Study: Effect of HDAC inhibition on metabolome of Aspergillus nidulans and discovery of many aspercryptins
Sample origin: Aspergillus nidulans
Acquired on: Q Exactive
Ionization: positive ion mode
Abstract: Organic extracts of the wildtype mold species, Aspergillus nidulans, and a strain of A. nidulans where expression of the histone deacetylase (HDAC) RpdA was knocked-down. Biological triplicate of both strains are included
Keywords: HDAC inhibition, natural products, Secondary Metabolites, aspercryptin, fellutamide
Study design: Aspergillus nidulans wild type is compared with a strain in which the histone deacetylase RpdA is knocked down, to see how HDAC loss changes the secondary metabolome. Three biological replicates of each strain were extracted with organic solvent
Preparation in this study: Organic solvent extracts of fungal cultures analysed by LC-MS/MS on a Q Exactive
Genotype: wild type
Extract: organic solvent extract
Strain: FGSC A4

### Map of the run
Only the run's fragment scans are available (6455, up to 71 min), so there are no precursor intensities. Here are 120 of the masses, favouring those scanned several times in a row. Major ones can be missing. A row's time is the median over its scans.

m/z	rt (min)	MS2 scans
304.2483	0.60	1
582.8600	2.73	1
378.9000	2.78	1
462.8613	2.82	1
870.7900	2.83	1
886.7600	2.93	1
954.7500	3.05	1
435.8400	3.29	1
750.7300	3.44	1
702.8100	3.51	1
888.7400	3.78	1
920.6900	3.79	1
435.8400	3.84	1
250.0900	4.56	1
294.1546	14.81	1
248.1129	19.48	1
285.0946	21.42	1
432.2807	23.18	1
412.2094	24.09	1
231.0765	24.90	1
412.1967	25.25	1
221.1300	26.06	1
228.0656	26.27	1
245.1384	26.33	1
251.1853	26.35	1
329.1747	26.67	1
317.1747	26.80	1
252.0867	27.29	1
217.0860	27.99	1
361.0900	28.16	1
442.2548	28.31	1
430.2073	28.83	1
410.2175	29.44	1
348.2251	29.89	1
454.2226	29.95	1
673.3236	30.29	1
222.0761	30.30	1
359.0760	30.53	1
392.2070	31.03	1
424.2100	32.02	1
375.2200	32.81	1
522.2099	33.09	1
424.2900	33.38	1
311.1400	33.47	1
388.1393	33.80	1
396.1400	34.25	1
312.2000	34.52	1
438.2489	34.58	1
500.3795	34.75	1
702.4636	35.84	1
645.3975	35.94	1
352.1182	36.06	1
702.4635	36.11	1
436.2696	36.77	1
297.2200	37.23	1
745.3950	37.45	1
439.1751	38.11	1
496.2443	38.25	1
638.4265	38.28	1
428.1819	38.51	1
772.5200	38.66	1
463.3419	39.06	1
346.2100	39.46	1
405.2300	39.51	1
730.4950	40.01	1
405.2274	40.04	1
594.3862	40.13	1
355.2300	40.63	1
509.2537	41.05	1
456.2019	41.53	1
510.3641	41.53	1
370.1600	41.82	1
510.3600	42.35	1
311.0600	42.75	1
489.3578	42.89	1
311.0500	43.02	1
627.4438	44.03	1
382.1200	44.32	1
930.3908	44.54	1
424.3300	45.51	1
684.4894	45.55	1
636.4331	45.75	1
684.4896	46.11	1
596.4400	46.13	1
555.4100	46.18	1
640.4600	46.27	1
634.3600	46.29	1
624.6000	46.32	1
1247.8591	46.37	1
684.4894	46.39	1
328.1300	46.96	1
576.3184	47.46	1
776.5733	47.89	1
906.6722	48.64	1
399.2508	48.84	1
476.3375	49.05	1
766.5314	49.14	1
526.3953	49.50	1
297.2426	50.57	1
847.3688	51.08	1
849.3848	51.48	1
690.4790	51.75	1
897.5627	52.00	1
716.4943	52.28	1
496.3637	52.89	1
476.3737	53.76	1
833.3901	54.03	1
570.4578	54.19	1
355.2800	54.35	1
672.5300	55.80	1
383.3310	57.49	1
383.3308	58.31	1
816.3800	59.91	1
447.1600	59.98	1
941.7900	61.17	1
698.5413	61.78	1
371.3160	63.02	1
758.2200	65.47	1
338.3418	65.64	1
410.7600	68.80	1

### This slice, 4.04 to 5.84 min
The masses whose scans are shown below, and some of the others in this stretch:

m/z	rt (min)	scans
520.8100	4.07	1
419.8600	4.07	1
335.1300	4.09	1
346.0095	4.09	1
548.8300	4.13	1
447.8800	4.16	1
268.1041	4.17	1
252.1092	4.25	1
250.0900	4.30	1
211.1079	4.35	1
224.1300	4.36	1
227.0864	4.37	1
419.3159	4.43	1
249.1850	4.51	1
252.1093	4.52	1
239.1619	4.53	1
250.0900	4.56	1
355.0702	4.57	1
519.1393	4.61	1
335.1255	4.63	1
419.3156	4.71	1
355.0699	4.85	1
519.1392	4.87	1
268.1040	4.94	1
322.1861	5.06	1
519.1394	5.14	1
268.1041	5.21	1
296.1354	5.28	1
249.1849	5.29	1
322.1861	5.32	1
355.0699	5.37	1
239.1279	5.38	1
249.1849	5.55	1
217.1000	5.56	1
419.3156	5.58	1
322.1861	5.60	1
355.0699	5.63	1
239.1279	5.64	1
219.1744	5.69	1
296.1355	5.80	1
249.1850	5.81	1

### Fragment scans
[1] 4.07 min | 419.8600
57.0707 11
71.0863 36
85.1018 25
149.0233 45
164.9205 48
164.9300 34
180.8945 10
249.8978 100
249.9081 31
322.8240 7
Reads as inorganic or metal-containing ion.

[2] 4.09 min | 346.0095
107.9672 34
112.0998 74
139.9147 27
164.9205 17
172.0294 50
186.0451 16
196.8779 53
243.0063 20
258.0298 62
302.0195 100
Precursor loses CO2 to 302.0195.

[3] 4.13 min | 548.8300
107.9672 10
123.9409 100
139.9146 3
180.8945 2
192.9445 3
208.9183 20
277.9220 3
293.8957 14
Reads as inorganic or metal-containing ion.

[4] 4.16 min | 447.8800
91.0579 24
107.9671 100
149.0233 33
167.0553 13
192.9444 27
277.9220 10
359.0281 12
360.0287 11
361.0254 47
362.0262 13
Unassigned.

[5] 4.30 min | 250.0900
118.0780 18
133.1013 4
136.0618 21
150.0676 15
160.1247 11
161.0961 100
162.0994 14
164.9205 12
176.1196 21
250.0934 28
Formula candidates: C13H16NO2S+, score 0.87. The first would be C13H15NO2S as [M+H]+.

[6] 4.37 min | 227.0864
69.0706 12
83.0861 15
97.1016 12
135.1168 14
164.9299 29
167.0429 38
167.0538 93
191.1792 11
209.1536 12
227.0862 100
By mass alone: 135.1168 C10H15+, 97.1016 C7H13+, 83.0861 C6H11+, 69.0706 C5H9+.

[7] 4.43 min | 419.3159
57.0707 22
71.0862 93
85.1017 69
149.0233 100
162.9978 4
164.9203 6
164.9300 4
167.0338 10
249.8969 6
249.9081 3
Likely formula C26H42O4 ([M+H]+, ion C26H43O4+). Likely class: Benzene and substituted derivatives.
Peak formulas, by exact mass: 57.0707 C4H9+; 71.0862 C5H11+; 85.1017 C6H13+; 149.0233 C8H5O3+; 167.0338 C8H7O4+

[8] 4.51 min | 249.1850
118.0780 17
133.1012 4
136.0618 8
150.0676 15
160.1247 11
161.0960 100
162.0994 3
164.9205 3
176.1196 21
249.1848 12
Likely formula C16H24O2 ([M+H]+, ion C16H25O2+).
Peak formulas, by exact mass: 118.0780 C9H10+•; 150.0676 C9H10O2+•; 160.1247 C12H16+•; 161.0960 C11H13O+ (C5H12O lost); 176.1196 C12H16O+•; 249.1848 C16H25O2+ precursor

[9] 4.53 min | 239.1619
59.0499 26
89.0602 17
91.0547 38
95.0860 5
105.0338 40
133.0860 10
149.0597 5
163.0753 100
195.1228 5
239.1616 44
Likely formula C12H24O3 ([M+Na]+, ion C12H24NaO3+).

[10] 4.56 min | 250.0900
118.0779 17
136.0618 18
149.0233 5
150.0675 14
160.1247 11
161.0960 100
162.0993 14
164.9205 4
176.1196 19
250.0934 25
Formula candidates: C13H16NO2S+, score 0.88. The first would be C13H15NO2S as [M+H]+.

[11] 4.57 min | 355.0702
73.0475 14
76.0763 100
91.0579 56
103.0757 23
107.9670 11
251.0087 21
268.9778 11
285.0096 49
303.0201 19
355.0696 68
By mass alone: 103.0757 C5H11O2+, 76.0763 C3H10NO+.

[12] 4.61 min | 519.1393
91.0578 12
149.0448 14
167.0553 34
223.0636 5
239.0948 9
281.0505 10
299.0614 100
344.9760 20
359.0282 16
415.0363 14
Reads as siloxane background ion.

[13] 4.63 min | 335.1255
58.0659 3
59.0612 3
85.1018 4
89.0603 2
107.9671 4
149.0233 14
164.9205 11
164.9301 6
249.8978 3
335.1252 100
By mass alone: 89.0603 C4H9O2+, 85.1018 C6H13+, 59.0612 C2H7N2+, 58.0659 C3H8N+. Possible markers: 89.0603 (polyethylene glycol unit).

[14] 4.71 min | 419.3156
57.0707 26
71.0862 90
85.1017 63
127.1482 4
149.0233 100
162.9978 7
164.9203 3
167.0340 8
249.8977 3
Likely formula C26H42O4 ([M+H]+, ion C26H43O4+). Likely class: Benzene and substituted derivatives.
Peak formulas, by exact mass: 57.0707 C4H9+; 71.0862 C5H11+; 85.1017 C6H13+; 149.0233 C8H5O3+; 167.0340 C8H7O4+

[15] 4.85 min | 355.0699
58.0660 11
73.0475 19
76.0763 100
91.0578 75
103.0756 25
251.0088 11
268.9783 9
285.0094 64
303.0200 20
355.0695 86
By mass alone: 103.0756 C5H11O2+, 76.0763 C3H10NO+, 58.0660 C3H8N+.

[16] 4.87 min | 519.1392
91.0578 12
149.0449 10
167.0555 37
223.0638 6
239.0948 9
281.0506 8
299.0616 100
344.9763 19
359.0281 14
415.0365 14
Reads as siloxane background ion.

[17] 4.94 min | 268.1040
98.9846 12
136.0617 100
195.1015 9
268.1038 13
Likely Adenosine, Nc1ncnc2c1ncn2C1OC(CO)C(O)C1O or a close isomer (C10H13N5O4, [M+H]+).
Peak formulas, by exact mass: 136.0617 C5H6N5+ (C5H8O4 lost); 268.1038 C10H14N5O4+ precursor
Ranked candidates for C10H13N5O4 [M+H]+: Adenosine, Nc1ncnc2c1ncn2C1OC(CO)C(O)C1O 0.30; none of these 0.70

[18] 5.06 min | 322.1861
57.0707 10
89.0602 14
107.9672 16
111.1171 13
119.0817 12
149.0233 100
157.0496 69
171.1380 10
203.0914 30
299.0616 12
Likely formula C14H24O7 ([M+NH4]+, ion C14H28NO7+).
Peak formulas, by exact mass: 57.0707 C4H9+; 89.0602 C4H9O2+; 111.1171 C8H15+; 149.0233 C8H5O3+; 157.0496 C7H9O4+; 171.1380 C10H19O2+ (C4H9NO5 lost); 203.0914 C9H15O5+ (C5H13NO2 lost)
Ranked candidates for C14H24O7 [M+NH4]+: CCCCOC(=O)CC(O)(CC(=O)OCC)C(=O)OCC 0.13; triethyl 2-ethoxypropane-1,2,3-tricarboxylate, CCOC(=O)CC(CC(=O)OCC)(OCC)C(=O)OCC 0.07; diethyl 2-(diethoxymethyl)-3-formylbutanedioate, CCOC(=O)C(C=O)C(C(=O)OCC)C(OCC)OCC 0.05; none of these 0.75

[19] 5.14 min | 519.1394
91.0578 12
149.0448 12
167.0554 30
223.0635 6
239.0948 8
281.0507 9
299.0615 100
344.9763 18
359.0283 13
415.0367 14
Reads as siloxane background ion.

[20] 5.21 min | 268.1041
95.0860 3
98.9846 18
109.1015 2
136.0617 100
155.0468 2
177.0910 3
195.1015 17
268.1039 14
[M+H]+ of C10H13N5O4; a weak lead is Adenosine, Nc1ncnc2c1ncn2C1OC(CO)C(O)C1O or something close to it.
Peak formulas, by exact mass: 136.0617 C5H6N5+ (C5H8O4 lost); 195.1015 C9H13N3O2+•; 268.1039 C10H14N5O4+ precursor
Ranked candidates for C10H13N5O4 [M+H]+: Adenosine, Nc1ncnc2c1ncn2C1OC(CO)C(O)C1O 0.30; none of these 0.70

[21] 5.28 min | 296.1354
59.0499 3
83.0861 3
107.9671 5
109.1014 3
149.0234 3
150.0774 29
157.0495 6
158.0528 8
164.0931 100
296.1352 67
Likely formula C12H17N5O4 ([M+H]+, ion C12H18N5O4+). Likely class: Purine nucleosides.
Peak formulas, by exact mass: 150.0774 C6H8N5+ (C6H10O4 lost); 157.0495 C7H9O4+ (C5H9N5 lost); 164.0931 C7H10N5+ (C5H8O4 lost); 296.1352 C12H18N5O4+ precursor

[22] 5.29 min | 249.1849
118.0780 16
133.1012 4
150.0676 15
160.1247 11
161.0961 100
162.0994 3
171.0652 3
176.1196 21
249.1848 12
Ion formula C16H25O2+; adduct and structure open.
Peak formulas, by exact mass: 118.0780 C9H10+•; 150.0676 C9H10O2+•; 160.1247 C12H16+•; 161.0961 C11H13O+ (C5H12O lost); 176.1196 C12H16O+•; 249.1848 C16H25O2+ precursor

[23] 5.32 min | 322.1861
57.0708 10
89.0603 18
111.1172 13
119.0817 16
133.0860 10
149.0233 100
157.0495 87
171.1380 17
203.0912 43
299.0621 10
Likely formula C14H24O7 ([M+NH4]+, ion C14H28NO7+).
Peak formulas, by exact mass: 57.0708 C4H9+; 89.0603 C4H9O2+; 111.1172 C8H15+; 133.0860 C6H13O3+ (C8H15NO4 lost); 149.0233 C8H5O3+; 157.0495 C7H9O4+; 171.1380 C10H19O2+ (C4H9NO5 lost); 203.0912 C9H15O5+ (C5H13NO2 lost)
Ranked candidates for C14H24O7 [M+NH4]+: CCCCOC(=O)CC(O)(CC(=O)OCC)C(=O)OCC 0.13; triethyl 2-ethoxypropane-1,2,3-tricarboxylate, CCOC(=O)CC(CC(=O)OCC)(OCC)C(=O)OCC 0.07; diethyl 2-(diethoxymethyl)-3-formylbutanedioate, CCOC(=O)C(C=O)C(C(=O)OCC)C(OCC)OCC 0.05; none of these 0.75

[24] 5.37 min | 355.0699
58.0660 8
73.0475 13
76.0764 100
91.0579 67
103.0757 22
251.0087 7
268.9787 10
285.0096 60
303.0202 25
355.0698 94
By mass alone: 103.0757 C5H11O2+, 76.0764 C3H10NO+, 58.0660 C3H8N+.

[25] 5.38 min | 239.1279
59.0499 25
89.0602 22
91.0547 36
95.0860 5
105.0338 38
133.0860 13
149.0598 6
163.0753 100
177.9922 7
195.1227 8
Likely formula C13H18O4 ([M+H]+, ion C13H19O4+). Likely class: Benzene and substituted derivatives.
Peak formulas, by exact mass: 59.0499 C3H7O+ (C10H12O3 lost); 89.0602 C4H9O2+ (C9H10O2 lost); 91.0547 C7H7+ (C6H12O4 lost); 95.0860 C7H11+ (C6H8O4 lost); 105.0338 C7H5O+ (C6H14O3 lost); 133.0860 C6H13O3+ (C7H6O lost); 149.0598 C9H9O2+ (C4H10O2 lost); 163.0753 C10H11O2+ (C3H8O2 lost)

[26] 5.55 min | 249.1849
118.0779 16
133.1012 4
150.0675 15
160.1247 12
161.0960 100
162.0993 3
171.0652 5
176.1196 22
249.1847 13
Ion formula C16H25O2+; adduct and structure open.
Peak formulas, by exact mass: 118.0779 C9H10+•; 150.0675 C9H10O2+•; 160.1247 C12H16+•; 161.0960 C11H13O+ (C5H12O lost); 176.1196 C12H16O+•; 249.1847 C16H25O2+ precursor

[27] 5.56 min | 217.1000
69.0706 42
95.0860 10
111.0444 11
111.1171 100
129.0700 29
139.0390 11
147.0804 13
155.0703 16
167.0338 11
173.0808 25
By mass alone: 129.0700 C10H9+, 111.1171 C8H15+, 111.0444 C6H7O2+, 95.0860 C7H11+, 69.0706 C5H9+.

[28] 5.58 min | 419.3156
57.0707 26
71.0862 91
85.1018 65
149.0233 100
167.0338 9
Likely formula C26H42O4 ([M+H]+, ion C26H43O4+). Likely class: Benzene and substituted derivatives.
Peak formulas, by exact mass: 57.0707 C4H9+; 71.0862 C5H11+; 85.1018 C6H13+; 149.0233 C8H5O3+; 167.0338 C8H7O4+

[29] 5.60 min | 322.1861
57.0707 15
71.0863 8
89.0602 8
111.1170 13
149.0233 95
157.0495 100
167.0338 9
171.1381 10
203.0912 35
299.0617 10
Likely formula C14H24O7 ([M+NH4]+, ion C14H28NO7+).
Peak formulas, by exact mass: 57.0707 C4H9+; 71.0863 C5H11+; 89.0602 C4H9O2+; 111.1170 C8H15+; 149.0233 C8H5O3+; 157.0495 C7H9O4+; 167.0338 C8H7O4+; 171.1381 C10H19O2+ (C4H9NO5 lost); 203.0912 C9H15O5+ (C5H13NO2 lost)
Ranked candidates for C14H24O7 [M+NH4]+: CCCCOC(=O)CC(O)(CC(=O)OCC)C(=O)OCC 0.14; triethyl 2-ethoxypropane-1,2,3-tricarboxylate, CCOC(=O)CC(CC(=O)OCC)(OCC)C(=O)OCC 0.07; diethyl 2-(diethoxymethyl)-3-formylbutanedioate, CCOC(=O)C(C=O)C(C(=O)OCC)C(OCC)OCC 0.05; none of these 0.74

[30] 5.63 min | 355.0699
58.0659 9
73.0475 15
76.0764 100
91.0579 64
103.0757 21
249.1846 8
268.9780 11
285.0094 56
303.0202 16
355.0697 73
By mass alone: 103.0757 C5H11O2+, 76.0764 C3H10NO+, 58.0659 C3H8N+.

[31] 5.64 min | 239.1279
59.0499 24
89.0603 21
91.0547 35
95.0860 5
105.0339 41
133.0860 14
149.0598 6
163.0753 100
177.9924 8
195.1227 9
Likely formula C13H18O4 ([M+H]+, ion C13H19O4+). Likely class: Benzene and substituted derivatives.
Peak formulas, by exact mass: 59.0499 C3H7O+ (C10H12O3 lost); 89.0603 C4H9O2+ (C9H10O2 lost); 91.0547 C7H7+ (C6H12O4 lost); 95.0860 C7H11+ (C6H8O4 lost); 105.0339 C7H5O+ (C6H14O3 lost); 133.0860 C6H13O3+ (C7H6O lost); 149.0598 C9H9O2+ (C4H10O2 lost); 163.0753 C10H11O2+ (C3H8O2 lost)

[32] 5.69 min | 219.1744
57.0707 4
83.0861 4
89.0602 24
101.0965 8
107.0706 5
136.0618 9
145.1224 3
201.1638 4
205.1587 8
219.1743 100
Ion formula C15H23O+; adduct and structure open.

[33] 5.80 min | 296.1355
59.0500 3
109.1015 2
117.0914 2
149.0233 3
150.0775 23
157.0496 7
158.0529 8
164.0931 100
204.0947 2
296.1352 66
Likely formula C12H17N5O4 ([M+H]+, ion C12H18N5O4+). Likely class: Purine nucleosides.
Peak formulas, by exact mass: 150.0775 C6H8N5+ (C6H10O4 lost); 157.0496 C7H9O4+ (C5H9N5 lost); 164.0931 C7H10N5+ (C5H8O4 lost); 296.1352 C12H18N5O4+ precursor

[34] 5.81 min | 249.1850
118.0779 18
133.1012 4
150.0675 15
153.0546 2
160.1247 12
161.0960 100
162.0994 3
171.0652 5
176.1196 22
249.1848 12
Ion formula C16H25O2+; adduct and structure open.
Peak formulas, by exact mass: 118.0779 C9H10+•; 150.0675 C9H10O2+•; 160.1247 C12H16+•; 161.0960 C11H13O+ (C5H12O lost); 176.1196 C12H16O+•; 249.1848 C16H25O2+ precursor

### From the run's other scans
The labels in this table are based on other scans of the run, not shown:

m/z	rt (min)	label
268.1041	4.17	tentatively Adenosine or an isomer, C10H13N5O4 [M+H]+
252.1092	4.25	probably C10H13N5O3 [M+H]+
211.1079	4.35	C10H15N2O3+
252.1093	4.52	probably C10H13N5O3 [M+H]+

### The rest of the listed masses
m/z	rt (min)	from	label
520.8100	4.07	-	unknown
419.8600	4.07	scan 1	probably an inorganic or metal-containing ion
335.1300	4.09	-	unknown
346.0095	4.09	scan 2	unknown
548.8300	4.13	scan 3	probably an inorganic or metal-containing ion
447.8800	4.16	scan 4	unknown
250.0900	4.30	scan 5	unknown
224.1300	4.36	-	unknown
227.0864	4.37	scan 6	unknown
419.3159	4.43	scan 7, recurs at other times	probably C26H42O4 [M+H]+ (perhaps background, or a peak's tail)
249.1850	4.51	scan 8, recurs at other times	probably C16H24O2 [M+H]+ (perhaps background, or a peak's tail)
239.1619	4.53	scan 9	probably C12H24O3 [M+Na]+
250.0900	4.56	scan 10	unknown
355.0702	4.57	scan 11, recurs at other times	unknown (perhaps background, or a peak's tail)
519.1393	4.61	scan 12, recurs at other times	probably a siloxane background ion (perhaps background, or a peak's tail)
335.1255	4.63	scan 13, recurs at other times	unknown (perhaps background, or a peak's tail)
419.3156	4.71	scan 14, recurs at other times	probably C26H42O4 [M+H]+ (perhaps background, or a peak's tail)
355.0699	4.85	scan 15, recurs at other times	unknown (perhaps background, or a peak's tail)
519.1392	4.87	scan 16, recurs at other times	probably a siloxane background ion (perhaps background, or a peak's tail)
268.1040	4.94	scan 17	likely Adenosine or an isomer, C10H13N5O4 [M+H]+
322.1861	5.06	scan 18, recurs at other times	probably C14H24O7 [M+NH4]+ (perhaps background, or a peak's tail)
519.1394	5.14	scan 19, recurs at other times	probably a siloxane background ion (perhaps background, or a peak's tail)
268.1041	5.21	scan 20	tentatively Adenosine or an isomer, C10H13N5O4 [M+H]+
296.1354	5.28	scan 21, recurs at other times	probably C12H17N5O4 [M+H]+ (perhaps background, or a peak's tail)
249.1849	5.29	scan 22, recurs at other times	C16H25O2+ (perhaps background, or a peak's tail)
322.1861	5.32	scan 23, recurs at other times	probably C14H24O7 [M+NH4]+ (perhaps background, or a peak's tail)
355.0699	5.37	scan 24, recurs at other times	unknown (perhaps background, or a peak's tail)
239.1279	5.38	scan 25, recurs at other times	probably C13H18O4 [M+H]+ (perhaps background, or a peak's tail)
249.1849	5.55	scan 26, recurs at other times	C16H25O2+ (perhaps background, or a peak's tail)
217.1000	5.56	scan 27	unknown
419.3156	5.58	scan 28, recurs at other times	probably C26H42O4 [M+H]+ (perhaps background, or a peak's tail)
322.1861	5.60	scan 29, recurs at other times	probably C14H24O7 [M+NH4]+ (perhaps background, or a peak's tail)
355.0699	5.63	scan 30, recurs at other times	unknown (perhaps background, or a peak's tail)
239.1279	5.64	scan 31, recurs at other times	probably C13H18O4 [M+H]+ (perhaps background, or a peak's tail)
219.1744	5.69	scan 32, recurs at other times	probably C15H23O+ (perhaps background, or a peak's tail)
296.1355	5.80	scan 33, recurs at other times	probably C12H17N5O4 [M+H]+ (perhaps background, or a peak's tail)
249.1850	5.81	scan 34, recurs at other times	C16H25O2+ (perhaps background, or a peak's tail)